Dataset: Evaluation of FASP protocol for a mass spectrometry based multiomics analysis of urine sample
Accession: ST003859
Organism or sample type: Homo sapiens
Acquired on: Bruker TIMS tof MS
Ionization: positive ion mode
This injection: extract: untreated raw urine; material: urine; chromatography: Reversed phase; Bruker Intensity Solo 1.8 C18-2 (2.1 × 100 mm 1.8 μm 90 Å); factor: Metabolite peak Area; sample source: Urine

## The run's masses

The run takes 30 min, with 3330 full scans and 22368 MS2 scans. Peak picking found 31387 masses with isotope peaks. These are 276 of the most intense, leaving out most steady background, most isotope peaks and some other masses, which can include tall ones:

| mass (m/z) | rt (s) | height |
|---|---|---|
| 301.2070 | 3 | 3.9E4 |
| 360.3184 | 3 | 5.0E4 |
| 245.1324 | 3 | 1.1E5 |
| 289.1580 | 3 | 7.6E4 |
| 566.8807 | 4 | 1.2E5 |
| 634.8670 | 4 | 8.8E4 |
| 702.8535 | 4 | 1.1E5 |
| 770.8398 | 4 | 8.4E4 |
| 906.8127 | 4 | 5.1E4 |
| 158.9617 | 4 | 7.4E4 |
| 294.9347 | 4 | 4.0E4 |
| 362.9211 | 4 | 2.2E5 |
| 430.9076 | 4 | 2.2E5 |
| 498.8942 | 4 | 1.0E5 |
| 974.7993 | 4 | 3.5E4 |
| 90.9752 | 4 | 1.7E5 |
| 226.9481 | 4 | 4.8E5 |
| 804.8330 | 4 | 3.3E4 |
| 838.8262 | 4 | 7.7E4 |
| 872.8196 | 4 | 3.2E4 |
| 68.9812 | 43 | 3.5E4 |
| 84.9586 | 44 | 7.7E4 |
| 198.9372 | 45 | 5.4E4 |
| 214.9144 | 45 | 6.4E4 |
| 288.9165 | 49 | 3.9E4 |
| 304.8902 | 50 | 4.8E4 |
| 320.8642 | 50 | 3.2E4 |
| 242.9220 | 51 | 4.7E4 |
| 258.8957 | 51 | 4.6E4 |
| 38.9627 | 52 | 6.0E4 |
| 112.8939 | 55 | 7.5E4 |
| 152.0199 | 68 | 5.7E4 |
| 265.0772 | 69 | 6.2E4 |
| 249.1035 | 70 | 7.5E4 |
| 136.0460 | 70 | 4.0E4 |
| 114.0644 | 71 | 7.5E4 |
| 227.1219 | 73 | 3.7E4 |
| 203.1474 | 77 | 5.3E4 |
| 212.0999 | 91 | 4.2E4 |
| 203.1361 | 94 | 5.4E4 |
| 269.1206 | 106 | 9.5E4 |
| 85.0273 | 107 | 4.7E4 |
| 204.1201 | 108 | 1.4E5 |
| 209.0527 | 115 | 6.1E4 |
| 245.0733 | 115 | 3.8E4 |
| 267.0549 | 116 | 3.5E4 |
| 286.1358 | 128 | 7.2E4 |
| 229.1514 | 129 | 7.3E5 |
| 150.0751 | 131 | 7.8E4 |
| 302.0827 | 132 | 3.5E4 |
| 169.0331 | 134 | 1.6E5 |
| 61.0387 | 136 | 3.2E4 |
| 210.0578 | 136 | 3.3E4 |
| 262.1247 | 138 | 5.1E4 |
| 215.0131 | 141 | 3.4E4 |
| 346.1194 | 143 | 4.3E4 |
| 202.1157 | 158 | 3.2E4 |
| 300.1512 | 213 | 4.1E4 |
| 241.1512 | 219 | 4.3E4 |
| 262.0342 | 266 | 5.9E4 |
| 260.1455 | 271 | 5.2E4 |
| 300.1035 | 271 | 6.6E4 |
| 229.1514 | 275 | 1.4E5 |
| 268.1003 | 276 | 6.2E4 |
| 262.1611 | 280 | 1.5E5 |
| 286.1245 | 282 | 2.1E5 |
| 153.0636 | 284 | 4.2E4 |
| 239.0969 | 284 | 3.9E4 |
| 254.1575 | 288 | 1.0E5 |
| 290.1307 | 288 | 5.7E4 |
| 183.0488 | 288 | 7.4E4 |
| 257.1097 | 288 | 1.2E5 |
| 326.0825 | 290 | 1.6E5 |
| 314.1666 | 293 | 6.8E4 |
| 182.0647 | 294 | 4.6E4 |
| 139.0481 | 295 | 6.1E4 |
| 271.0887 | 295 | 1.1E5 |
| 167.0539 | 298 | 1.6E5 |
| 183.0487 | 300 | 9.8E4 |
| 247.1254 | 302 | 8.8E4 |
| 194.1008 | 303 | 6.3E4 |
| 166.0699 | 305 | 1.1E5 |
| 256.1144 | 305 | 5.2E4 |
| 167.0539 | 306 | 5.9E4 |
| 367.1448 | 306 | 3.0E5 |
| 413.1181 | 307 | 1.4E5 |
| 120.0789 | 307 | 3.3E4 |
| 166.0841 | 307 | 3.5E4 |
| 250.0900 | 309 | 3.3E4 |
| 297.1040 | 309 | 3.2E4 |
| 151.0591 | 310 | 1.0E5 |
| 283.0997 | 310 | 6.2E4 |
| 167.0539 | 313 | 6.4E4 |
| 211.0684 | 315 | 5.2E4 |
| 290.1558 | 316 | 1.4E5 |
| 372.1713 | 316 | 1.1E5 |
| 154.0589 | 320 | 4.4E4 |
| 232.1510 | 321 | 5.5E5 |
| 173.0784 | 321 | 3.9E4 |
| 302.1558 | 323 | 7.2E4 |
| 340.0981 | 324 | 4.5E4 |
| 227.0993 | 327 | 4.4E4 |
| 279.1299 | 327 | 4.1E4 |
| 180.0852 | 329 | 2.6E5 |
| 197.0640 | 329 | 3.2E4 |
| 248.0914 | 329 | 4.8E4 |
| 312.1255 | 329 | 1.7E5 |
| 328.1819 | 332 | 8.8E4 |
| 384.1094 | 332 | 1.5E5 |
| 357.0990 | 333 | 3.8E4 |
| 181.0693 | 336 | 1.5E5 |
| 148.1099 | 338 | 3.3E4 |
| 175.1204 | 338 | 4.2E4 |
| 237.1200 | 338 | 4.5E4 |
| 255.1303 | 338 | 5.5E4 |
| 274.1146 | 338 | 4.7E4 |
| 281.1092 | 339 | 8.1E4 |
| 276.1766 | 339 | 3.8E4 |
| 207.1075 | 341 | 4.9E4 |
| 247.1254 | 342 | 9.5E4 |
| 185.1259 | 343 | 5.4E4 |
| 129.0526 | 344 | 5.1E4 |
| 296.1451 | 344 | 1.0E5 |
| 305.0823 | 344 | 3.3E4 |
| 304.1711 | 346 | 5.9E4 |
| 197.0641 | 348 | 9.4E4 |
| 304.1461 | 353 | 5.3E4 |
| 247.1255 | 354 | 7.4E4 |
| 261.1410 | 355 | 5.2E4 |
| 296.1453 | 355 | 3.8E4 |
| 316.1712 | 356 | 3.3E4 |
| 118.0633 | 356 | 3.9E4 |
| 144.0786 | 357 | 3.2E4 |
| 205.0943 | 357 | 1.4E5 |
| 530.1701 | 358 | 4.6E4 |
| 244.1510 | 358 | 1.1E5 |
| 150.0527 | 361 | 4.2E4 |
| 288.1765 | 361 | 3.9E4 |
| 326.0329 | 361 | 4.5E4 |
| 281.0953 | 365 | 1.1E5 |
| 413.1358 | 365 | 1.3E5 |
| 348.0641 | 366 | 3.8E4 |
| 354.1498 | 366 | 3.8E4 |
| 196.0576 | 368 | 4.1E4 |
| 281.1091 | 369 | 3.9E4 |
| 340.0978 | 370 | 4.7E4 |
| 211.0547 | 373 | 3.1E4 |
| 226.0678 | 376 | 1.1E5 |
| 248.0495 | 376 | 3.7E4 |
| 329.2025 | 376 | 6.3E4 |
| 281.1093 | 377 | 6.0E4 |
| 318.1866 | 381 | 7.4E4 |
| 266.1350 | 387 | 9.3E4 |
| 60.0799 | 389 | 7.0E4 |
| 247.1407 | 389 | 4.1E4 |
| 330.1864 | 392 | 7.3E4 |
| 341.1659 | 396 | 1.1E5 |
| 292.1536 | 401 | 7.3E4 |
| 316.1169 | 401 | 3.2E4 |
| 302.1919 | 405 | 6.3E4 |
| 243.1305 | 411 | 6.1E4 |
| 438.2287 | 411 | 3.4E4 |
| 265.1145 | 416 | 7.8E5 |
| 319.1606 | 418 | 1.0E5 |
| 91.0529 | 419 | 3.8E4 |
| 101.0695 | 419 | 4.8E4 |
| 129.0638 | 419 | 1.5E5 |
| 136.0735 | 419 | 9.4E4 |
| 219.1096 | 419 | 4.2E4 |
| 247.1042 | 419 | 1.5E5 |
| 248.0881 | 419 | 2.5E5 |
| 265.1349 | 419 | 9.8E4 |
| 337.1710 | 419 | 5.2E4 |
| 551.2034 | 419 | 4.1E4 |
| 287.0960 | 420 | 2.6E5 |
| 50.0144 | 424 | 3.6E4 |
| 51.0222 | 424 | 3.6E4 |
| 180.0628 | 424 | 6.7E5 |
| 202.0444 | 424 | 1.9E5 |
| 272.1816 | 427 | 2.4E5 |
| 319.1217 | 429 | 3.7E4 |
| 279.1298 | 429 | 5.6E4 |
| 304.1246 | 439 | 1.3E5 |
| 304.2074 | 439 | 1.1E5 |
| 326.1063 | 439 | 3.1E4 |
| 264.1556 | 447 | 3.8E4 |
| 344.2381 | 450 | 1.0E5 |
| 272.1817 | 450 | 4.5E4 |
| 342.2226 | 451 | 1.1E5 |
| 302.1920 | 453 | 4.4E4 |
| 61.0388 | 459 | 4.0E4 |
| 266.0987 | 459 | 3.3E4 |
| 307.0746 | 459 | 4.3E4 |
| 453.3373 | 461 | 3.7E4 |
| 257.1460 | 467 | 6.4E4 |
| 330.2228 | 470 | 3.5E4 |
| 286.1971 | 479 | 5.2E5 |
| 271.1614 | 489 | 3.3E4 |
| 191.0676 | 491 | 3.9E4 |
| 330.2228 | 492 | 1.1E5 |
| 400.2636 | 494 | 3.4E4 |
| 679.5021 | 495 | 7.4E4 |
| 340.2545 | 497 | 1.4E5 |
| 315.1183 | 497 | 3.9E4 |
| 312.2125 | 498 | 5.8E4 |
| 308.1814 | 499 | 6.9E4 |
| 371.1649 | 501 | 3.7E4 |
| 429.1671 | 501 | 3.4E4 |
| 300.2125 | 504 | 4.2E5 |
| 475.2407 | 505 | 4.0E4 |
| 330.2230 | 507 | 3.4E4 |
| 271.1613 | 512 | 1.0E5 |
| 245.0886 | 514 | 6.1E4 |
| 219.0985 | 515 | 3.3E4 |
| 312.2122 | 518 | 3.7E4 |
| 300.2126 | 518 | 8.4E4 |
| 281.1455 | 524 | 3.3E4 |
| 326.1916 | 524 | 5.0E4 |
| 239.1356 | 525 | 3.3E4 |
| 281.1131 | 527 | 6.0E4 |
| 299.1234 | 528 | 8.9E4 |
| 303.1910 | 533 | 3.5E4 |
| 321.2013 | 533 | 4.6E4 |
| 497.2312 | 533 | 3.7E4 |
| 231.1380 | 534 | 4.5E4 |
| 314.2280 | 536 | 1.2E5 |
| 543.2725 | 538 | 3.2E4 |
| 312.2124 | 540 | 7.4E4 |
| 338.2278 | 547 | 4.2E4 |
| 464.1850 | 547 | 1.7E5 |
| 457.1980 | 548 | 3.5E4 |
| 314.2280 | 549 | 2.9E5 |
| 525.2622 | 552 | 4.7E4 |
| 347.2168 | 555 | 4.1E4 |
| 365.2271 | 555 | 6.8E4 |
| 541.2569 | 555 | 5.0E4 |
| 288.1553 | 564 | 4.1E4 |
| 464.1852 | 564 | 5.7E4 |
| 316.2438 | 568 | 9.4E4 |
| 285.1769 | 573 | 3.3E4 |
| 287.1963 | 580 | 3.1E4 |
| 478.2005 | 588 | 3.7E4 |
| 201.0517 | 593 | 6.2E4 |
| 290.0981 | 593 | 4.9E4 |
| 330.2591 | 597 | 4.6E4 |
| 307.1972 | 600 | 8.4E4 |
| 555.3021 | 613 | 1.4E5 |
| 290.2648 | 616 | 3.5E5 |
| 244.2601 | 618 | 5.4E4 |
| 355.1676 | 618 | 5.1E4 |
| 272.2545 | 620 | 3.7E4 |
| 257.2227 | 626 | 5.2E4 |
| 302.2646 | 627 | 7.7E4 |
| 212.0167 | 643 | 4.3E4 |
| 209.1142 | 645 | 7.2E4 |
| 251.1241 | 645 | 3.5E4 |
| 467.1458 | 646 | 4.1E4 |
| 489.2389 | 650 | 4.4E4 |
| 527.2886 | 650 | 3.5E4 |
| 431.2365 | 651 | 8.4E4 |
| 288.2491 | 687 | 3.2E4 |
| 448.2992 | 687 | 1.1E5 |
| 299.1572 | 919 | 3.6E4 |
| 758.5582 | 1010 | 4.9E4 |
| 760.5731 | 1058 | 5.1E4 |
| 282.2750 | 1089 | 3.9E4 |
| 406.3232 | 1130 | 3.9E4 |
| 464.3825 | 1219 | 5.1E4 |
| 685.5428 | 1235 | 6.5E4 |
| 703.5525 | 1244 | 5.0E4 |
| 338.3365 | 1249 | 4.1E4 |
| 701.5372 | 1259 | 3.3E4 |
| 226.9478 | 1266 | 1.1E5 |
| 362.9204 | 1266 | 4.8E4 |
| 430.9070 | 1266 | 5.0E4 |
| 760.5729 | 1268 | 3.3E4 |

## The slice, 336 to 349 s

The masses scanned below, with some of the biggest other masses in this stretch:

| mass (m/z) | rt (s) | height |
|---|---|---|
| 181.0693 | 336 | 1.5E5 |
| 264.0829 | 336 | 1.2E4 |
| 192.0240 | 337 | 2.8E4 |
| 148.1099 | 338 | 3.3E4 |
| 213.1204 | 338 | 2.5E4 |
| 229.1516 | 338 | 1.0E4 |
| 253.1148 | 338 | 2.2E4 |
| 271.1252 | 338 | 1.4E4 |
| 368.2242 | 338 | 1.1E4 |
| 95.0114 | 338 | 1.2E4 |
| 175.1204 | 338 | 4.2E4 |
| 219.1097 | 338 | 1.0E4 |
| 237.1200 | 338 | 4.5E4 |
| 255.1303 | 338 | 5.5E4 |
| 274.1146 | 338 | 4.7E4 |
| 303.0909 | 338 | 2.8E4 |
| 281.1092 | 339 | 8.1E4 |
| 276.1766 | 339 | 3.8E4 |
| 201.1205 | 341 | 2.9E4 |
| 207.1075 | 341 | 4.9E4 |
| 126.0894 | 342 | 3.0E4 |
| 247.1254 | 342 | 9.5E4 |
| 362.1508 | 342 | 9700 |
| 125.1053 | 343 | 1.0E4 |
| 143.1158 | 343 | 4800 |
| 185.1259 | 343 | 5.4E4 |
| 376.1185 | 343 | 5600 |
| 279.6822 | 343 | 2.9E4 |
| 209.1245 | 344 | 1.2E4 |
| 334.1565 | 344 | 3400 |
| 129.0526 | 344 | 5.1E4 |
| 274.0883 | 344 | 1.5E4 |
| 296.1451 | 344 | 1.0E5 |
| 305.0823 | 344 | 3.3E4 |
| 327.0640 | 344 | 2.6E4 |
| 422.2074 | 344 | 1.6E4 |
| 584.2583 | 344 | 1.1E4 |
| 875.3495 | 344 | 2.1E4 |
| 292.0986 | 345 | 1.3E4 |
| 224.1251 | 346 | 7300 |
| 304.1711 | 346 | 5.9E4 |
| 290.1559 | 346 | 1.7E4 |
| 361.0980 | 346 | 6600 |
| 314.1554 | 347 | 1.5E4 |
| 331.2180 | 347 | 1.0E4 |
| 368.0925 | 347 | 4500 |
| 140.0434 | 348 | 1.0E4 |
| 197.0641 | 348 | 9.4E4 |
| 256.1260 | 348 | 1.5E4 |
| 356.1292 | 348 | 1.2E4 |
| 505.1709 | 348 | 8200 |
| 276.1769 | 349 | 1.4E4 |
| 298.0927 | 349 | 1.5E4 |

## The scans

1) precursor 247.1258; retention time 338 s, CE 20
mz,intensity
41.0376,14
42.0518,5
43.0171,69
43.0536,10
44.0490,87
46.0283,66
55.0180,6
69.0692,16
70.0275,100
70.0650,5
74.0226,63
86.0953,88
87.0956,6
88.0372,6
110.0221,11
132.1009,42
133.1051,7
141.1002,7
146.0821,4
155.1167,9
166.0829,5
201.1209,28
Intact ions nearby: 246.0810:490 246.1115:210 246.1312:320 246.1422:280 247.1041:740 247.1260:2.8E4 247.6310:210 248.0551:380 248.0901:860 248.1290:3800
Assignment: C10H19N2O5+; most likely C10H18N2O5 as [M+H]+. No structure assigned.
Structure candidates for C10H18N2O5 [M+H]+, most likely first: 0.35 beta-Aspartylleucine, CC(C)CC(NC(=O)CC(N)C(=O)O)C(=O)O; 0.65 something else

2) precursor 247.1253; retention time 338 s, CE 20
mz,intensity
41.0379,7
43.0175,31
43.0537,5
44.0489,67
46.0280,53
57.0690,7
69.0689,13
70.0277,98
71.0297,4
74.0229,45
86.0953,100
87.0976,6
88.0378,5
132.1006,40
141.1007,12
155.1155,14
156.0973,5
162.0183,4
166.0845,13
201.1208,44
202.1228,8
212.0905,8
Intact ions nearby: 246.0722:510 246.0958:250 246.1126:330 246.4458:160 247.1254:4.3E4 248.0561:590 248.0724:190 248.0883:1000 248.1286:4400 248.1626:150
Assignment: C10H19N2O5+; most likely C10H18N2O5 as [M+H]+. No structure assigned.
Structure candidates for C10H18N2O5 [M+H]+, most likely first: 0.35 beta-Aspartylleucine, CC(C)CC(NC(=O)CC(N)C(=O)O)C(=O)O; 0.65 something else

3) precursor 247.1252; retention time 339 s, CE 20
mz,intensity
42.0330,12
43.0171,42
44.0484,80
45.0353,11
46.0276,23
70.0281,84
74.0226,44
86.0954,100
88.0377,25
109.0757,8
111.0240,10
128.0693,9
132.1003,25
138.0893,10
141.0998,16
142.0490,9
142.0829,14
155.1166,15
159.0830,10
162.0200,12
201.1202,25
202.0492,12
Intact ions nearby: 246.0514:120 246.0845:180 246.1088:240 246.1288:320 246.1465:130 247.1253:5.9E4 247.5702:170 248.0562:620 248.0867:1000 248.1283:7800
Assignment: C10H19N2O5+; most likely C10H18N2O5 as [M+H]+. No structure assigned.
Structure candidates for C10H18N2O5 [M+H]+, most likely first: 0.35 beta-Aspartylleucine, CC(C)CC(NC(=O)CC(N)C(=O)O)C(=O)O; 0.65 something else

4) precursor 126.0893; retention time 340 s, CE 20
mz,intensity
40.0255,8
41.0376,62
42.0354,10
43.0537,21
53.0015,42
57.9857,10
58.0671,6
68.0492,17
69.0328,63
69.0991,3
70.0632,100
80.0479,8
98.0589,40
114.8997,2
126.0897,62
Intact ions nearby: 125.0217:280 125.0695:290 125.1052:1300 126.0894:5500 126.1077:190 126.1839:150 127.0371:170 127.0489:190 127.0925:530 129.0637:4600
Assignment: Composition C7H12NO+; not identified further. May be an in-source fragment.

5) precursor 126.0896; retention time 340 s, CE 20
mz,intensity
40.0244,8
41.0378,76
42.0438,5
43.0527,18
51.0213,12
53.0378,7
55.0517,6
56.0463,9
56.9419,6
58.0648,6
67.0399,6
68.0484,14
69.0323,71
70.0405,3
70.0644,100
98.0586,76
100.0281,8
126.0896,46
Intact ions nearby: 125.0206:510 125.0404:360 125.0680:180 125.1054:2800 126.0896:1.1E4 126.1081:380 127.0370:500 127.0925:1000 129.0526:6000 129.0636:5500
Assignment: Composition C7H12NO+; not identified further. May be an in-source fragment.

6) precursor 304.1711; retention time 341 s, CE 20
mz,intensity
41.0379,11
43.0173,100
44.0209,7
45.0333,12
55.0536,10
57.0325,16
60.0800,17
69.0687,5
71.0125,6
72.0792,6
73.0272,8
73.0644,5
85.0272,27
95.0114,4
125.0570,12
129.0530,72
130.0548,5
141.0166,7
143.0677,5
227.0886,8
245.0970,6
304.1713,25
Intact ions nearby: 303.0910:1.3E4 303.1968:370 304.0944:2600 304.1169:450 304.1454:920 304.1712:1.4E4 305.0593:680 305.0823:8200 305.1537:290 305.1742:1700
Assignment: Composition C14H26NO6+; not identified further.

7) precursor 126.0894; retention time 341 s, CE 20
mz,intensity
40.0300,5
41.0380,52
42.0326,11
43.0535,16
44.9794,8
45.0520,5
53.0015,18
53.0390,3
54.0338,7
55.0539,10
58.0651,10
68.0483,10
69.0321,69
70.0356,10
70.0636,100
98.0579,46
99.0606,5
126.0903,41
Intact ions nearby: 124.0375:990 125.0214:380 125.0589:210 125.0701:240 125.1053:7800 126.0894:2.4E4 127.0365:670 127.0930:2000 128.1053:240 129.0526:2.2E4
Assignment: Composition C7H12NO+; not identified further. May be an in-source fragment.

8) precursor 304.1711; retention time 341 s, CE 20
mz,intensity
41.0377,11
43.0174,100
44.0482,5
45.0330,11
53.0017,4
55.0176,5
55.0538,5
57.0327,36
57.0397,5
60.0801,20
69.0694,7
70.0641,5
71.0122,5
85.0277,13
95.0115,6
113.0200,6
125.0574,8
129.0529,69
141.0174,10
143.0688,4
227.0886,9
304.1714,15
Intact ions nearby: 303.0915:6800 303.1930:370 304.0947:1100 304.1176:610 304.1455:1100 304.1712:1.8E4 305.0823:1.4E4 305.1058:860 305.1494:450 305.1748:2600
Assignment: Composition C14H26NO6+; not identified further.

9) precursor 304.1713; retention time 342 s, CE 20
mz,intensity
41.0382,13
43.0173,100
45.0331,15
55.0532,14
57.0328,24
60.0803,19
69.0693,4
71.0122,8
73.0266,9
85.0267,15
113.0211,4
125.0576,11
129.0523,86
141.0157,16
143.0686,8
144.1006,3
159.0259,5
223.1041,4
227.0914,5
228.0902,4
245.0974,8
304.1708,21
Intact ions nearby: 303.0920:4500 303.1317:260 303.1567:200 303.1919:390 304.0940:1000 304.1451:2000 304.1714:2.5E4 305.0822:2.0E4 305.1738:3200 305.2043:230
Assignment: Composition C14H26NO6+; not identified further.

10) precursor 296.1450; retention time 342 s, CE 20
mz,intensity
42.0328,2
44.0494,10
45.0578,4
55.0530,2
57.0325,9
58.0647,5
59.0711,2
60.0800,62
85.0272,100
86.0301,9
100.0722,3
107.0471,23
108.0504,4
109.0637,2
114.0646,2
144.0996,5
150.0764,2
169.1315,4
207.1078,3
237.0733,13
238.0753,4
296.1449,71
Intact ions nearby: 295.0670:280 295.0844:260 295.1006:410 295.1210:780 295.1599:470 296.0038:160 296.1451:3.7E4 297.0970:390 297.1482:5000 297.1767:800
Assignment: Composition C15H22NO5+; not identified further.
Structure candidates for C15H21NO5 [M+H]+, most likely first: 0.28 4-hydroxyphenylacetoylcarnitine, C[N+](C)(C)CC(CC(=O)[O-])OC(=O)Cc1ccc(O)cc1; 0.03 C[N+](C)(C)CC(CC(=O)[O-])OC(=O)Cc1cccc(O)c1 (in silico); 0.69 something else

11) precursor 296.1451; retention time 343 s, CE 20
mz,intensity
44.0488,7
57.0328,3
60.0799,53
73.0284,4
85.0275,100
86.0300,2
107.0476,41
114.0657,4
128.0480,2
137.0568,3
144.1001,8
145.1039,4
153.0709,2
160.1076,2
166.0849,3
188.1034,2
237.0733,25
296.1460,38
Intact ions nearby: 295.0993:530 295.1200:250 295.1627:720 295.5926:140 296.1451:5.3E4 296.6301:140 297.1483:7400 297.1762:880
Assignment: Composition C15H22NO5+; not identified further.
Structure candidates for C15H21NO5 [M+H]+, most likely first: 0.28 4-hydroxyphenylacetoylcarnitine, C[N+](C)(C)CC(CC(=O)[O-])OC(=O)Cc1ccc(O)cc1; 0.03 C[N+](C)(C)CC(CC(=O)[O-])OC(=O)Cc1cccc(O)c1 (in silico); 0.69 something else

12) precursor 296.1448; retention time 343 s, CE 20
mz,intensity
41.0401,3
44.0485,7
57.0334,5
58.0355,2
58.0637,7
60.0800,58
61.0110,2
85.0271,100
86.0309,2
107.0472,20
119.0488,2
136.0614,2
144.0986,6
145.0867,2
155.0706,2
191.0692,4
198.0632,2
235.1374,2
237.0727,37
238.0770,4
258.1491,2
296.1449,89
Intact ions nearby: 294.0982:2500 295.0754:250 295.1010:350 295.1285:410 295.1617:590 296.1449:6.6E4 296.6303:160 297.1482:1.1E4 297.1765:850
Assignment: Composition C15H22NO5+; not identified further.
Structure candidates for C15H21NO5 [M+H]+, most likely first: 0.28 4-hydroxyphenylacetoylcarnitine, C[N+](C)(C)CC(CC(=O)[O-])OC(=O)Cc1ccc(O)cc1; 0.03 C[N+](C)(C)CC(CC(=O)[O-])OC(=O)Cc1cccc(O)c1 (in silico); 0.69 something else

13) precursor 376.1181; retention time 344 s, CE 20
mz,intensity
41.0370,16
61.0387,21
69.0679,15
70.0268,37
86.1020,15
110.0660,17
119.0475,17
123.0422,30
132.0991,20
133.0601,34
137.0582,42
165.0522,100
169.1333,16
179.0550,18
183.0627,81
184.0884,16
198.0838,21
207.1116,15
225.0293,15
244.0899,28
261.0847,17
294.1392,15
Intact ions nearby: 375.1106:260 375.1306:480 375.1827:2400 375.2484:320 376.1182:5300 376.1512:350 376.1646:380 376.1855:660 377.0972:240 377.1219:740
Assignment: Low-mass fragments fit 70.0268 C3H4NO+, 69.0679 C5H9+, 41.0370 C3H5+. No confident formula. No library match.

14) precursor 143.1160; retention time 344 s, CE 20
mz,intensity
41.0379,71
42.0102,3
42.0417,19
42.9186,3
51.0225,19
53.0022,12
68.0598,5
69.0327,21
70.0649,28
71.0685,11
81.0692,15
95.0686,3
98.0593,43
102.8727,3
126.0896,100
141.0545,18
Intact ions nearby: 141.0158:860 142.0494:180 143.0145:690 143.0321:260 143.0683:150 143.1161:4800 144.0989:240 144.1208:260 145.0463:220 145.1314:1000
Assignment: Precursor loses NH3 to 126.0896, C2H7N to 98.0593. Composition C7H15N2O+; not identified further. This scan alone may not settle the call.

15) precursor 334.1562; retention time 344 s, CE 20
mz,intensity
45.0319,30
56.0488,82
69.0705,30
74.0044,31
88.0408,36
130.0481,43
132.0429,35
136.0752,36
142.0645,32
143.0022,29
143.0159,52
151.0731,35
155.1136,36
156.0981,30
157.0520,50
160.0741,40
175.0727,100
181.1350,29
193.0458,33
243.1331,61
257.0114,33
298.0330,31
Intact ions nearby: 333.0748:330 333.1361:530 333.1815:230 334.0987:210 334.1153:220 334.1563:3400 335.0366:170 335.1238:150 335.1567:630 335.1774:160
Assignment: Low-mass fragments fit 69.0705 C5H9+, 56.0488 C3H6N+, 45.0319 C2H5O+. No confident formula. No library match.

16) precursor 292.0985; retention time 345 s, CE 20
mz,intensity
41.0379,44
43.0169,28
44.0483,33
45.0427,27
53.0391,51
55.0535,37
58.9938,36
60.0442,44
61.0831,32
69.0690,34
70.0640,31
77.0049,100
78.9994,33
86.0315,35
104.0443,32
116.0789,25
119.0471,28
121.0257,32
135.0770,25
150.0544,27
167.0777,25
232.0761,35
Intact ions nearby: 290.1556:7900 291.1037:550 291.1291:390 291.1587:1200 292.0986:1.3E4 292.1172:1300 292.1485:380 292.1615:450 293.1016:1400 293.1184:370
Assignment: Precursor loses C2H4O2 to 232.0761. Tentative composition C11H18NO8+. Another ion of the same compound would help confirm this.

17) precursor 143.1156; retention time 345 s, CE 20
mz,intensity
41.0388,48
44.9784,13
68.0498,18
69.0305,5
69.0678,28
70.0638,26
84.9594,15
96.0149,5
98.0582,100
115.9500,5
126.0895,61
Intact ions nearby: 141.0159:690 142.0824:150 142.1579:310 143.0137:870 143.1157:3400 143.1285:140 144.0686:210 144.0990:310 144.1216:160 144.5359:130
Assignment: Tentative composition C7H15N2O+.

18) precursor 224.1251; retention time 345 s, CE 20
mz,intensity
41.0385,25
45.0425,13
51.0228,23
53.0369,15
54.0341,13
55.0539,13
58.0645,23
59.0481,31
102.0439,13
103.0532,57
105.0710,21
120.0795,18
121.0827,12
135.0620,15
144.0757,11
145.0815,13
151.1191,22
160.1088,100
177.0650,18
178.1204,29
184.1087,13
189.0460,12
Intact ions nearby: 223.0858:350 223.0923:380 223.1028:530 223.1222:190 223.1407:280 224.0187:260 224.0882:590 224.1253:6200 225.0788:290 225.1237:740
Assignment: Precursor loses CH2O2 to 178.1204, CH2O2 + H2O to 160.1088. Tentative composition C12H18NO3+.

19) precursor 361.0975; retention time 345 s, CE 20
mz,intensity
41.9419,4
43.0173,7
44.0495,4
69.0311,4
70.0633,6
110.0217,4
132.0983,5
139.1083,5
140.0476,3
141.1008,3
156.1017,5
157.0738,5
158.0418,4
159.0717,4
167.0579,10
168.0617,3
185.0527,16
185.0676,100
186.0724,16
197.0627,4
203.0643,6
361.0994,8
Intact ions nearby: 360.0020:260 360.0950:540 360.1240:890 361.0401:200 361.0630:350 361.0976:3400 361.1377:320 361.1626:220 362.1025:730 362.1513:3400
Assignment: Precursor loses C6H8O6 to 185.0676. Low-mass fragments fit 70.0633 C4H8N+, 43.0173 C2H3O+. Tentative formulas, best first: C12H17N4O9+ 0.18. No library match.

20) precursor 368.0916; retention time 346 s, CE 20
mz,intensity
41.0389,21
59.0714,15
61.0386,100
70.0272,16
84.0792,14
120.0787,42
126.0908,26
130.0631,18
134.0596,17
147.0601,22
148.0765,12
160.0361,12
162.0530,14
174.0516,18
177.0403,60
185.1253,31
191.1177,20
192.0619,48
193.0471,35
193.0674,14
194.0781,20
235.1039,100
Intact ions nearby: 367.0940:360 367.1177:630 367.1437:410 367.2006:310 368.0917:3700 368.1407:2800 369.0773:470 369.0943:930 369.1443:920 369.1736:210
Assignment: Precursor loses C6H8O6 to 192.0619. Tentative composition C14H19NNaO9+. Another ion of the same compound would help confirm this.

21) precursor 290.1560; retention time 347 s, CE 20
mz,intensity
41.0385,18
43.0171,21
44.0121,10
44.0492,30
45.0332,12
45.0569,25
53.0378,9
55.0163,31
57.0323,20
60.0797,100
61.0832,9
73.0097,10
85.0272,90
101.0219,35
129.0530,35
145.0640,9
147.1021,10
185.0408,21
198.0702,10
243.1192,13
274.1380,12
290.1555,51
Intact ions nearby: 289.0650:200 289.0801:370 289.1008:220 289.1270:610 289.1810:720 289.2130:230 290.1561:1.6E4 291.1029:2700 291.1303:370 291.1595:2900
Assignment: Tentative composition C13H24NO6+. This scan alone may not settle the call.

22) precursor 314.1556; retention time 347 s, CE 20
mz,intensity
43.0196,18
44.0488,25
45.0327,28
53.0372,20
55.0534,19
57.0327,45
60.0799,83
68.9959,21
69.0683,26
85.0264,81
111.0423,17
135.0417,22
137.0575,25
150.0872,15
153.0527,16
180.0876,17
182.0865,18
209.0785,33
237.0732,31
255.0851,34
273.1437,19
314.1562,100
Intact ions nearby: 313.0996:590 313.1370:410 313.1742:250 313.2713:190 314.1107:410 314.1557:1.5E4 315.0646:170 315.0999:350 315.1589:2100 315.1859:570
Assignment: Precursor loses C3H9N to 255.0851. Tentative composition C15H24NO6+. This scan alone may not settle the call.

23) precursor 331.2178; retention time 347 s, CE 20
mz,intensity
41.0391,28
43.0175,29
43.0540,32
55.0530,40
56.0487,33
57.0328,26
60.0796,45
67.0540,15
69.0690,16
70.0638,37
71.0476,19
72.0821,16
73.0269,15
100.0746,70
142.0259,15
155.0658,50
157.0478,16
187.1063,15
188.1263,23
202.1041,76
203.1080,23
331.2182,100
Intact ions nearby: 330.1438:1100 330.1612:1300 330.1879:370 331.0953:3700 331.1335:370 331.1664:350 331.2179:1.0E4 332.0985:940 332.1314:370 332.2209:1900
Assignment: Low-mass fragments fit 70.0638 C4H8N+, 60.0796 C3H10N+, 56.0487 C3H6N+, 55.0530 C4H7+, 43.0540 C3H7+. Tentative formulas, best first: C16H31N2O5+ 0.23. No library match.

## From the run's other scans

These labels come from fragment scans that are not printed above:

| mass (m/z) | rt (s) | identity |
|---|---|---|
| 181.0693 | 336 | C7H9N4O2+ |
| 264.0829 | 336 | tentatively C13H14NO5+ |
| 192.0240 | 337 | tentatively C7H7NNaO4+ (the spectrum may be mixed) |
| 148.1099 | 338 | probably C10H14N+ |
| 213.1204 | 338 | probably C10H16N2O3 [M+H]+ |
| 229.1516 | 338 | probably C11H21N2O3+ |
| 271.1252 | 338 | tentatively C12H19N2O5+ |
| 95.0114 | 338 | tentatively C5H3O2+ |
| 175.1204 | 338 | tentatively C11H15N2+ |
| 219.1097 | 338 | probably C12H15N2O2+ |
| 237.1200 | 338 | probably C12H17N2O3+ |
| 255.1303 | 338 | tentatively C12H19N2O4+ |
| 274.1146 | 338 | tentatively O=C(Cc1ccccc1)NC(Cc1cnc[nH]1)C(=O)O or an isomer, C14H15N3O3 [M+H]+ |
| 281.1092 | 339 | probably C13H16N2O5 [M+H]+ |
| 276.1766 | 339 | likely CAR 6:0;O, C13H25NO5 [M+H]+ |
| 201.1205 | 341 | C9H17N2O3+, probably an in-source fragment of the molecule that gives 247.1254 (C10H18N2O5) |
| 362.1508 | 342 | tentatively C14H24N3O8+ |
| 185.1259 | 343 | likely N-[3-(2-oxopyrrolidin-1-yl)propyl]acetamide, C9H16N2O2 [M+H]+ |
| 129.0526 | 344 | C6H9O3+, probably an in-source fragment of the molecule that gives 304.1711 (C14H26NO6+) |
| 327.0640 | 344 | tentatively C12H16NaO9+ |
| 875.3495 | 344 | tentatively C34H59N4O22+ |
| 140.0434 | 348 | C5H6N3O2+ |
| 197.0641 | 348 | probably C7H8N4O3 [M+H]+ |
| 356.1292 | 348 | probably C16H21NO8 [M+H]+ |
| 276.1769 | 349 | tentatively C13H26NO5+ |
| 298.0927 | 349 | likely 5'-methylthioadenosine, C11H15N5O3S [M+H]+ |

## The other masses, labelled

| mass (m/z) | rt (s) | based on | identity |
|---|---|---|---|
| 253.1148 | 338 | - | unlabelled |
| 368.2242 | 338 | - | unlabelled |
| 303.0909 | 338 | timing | probably [M+Na]+ of the molecule that gives 281.1092 (C13H16N2O5) |
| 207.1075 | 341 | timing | probably [M+Na]+ of the molecule that gives 185.1259 (likely N-[3-(2-oxopyrrolidin-1-yl)propyl]acetamide) |
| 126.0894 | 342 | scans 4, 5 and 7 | C7H12NO+ |
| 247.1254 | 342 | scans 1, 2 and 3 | probably C10H18N2O5 [M+H]+ |
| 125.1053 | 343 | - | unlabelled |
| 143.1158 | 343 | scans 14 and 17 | probably C7H15N2O+ |
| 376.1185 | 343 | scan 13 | unlabelled |
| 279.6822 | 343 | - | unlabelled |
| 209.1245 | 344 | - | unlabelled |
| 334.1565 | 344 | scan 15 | unlabelled |
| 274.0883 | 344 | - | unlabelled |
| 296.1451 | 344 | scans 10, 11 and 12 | C15H22NO5+ |
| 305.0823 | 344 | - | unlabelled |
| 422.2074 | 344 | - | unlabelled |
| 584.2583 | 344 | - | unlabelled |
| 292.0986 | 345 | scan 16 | tentatively C11H18NO8+ |
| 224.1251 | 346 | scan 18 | tentatively C12H18NO3+ |
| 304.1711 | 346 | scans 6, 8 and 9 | C14H26NO6+ |
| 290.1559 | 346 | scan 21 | tentatively C13H24NO6+ |
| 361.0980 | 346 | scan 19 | unlabelled |
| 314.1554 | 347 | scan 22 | tentatively C15H24NO6+ |
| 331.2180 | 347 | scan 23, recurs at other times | unlabelled (perhaps background, or a peak's tail) |
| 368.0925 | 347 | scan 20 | tentatively C14H19NNaO9+ |
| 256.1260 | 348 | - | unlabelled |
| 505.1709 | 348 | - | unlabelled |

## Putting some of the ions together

- At 339 s, 2 masses probably come from one molecule, C13H16N2O5: 281.1092 [M+H]+ and 303.0909 [M+Na]+.
- At 342 s, 2 masses probably come from one molecule, C10H18N2O5: 247.1254 [M+H]+ and 201.1205 fragment.
- At 343 s, 2 masses probably come from one molecule, likely N-[3-(2-oxopyrrolidin-1-yl)propyl]acetamide (C9H16N2O2): 185.1259 [M+H]+ and 207.1075 [M+Na]+.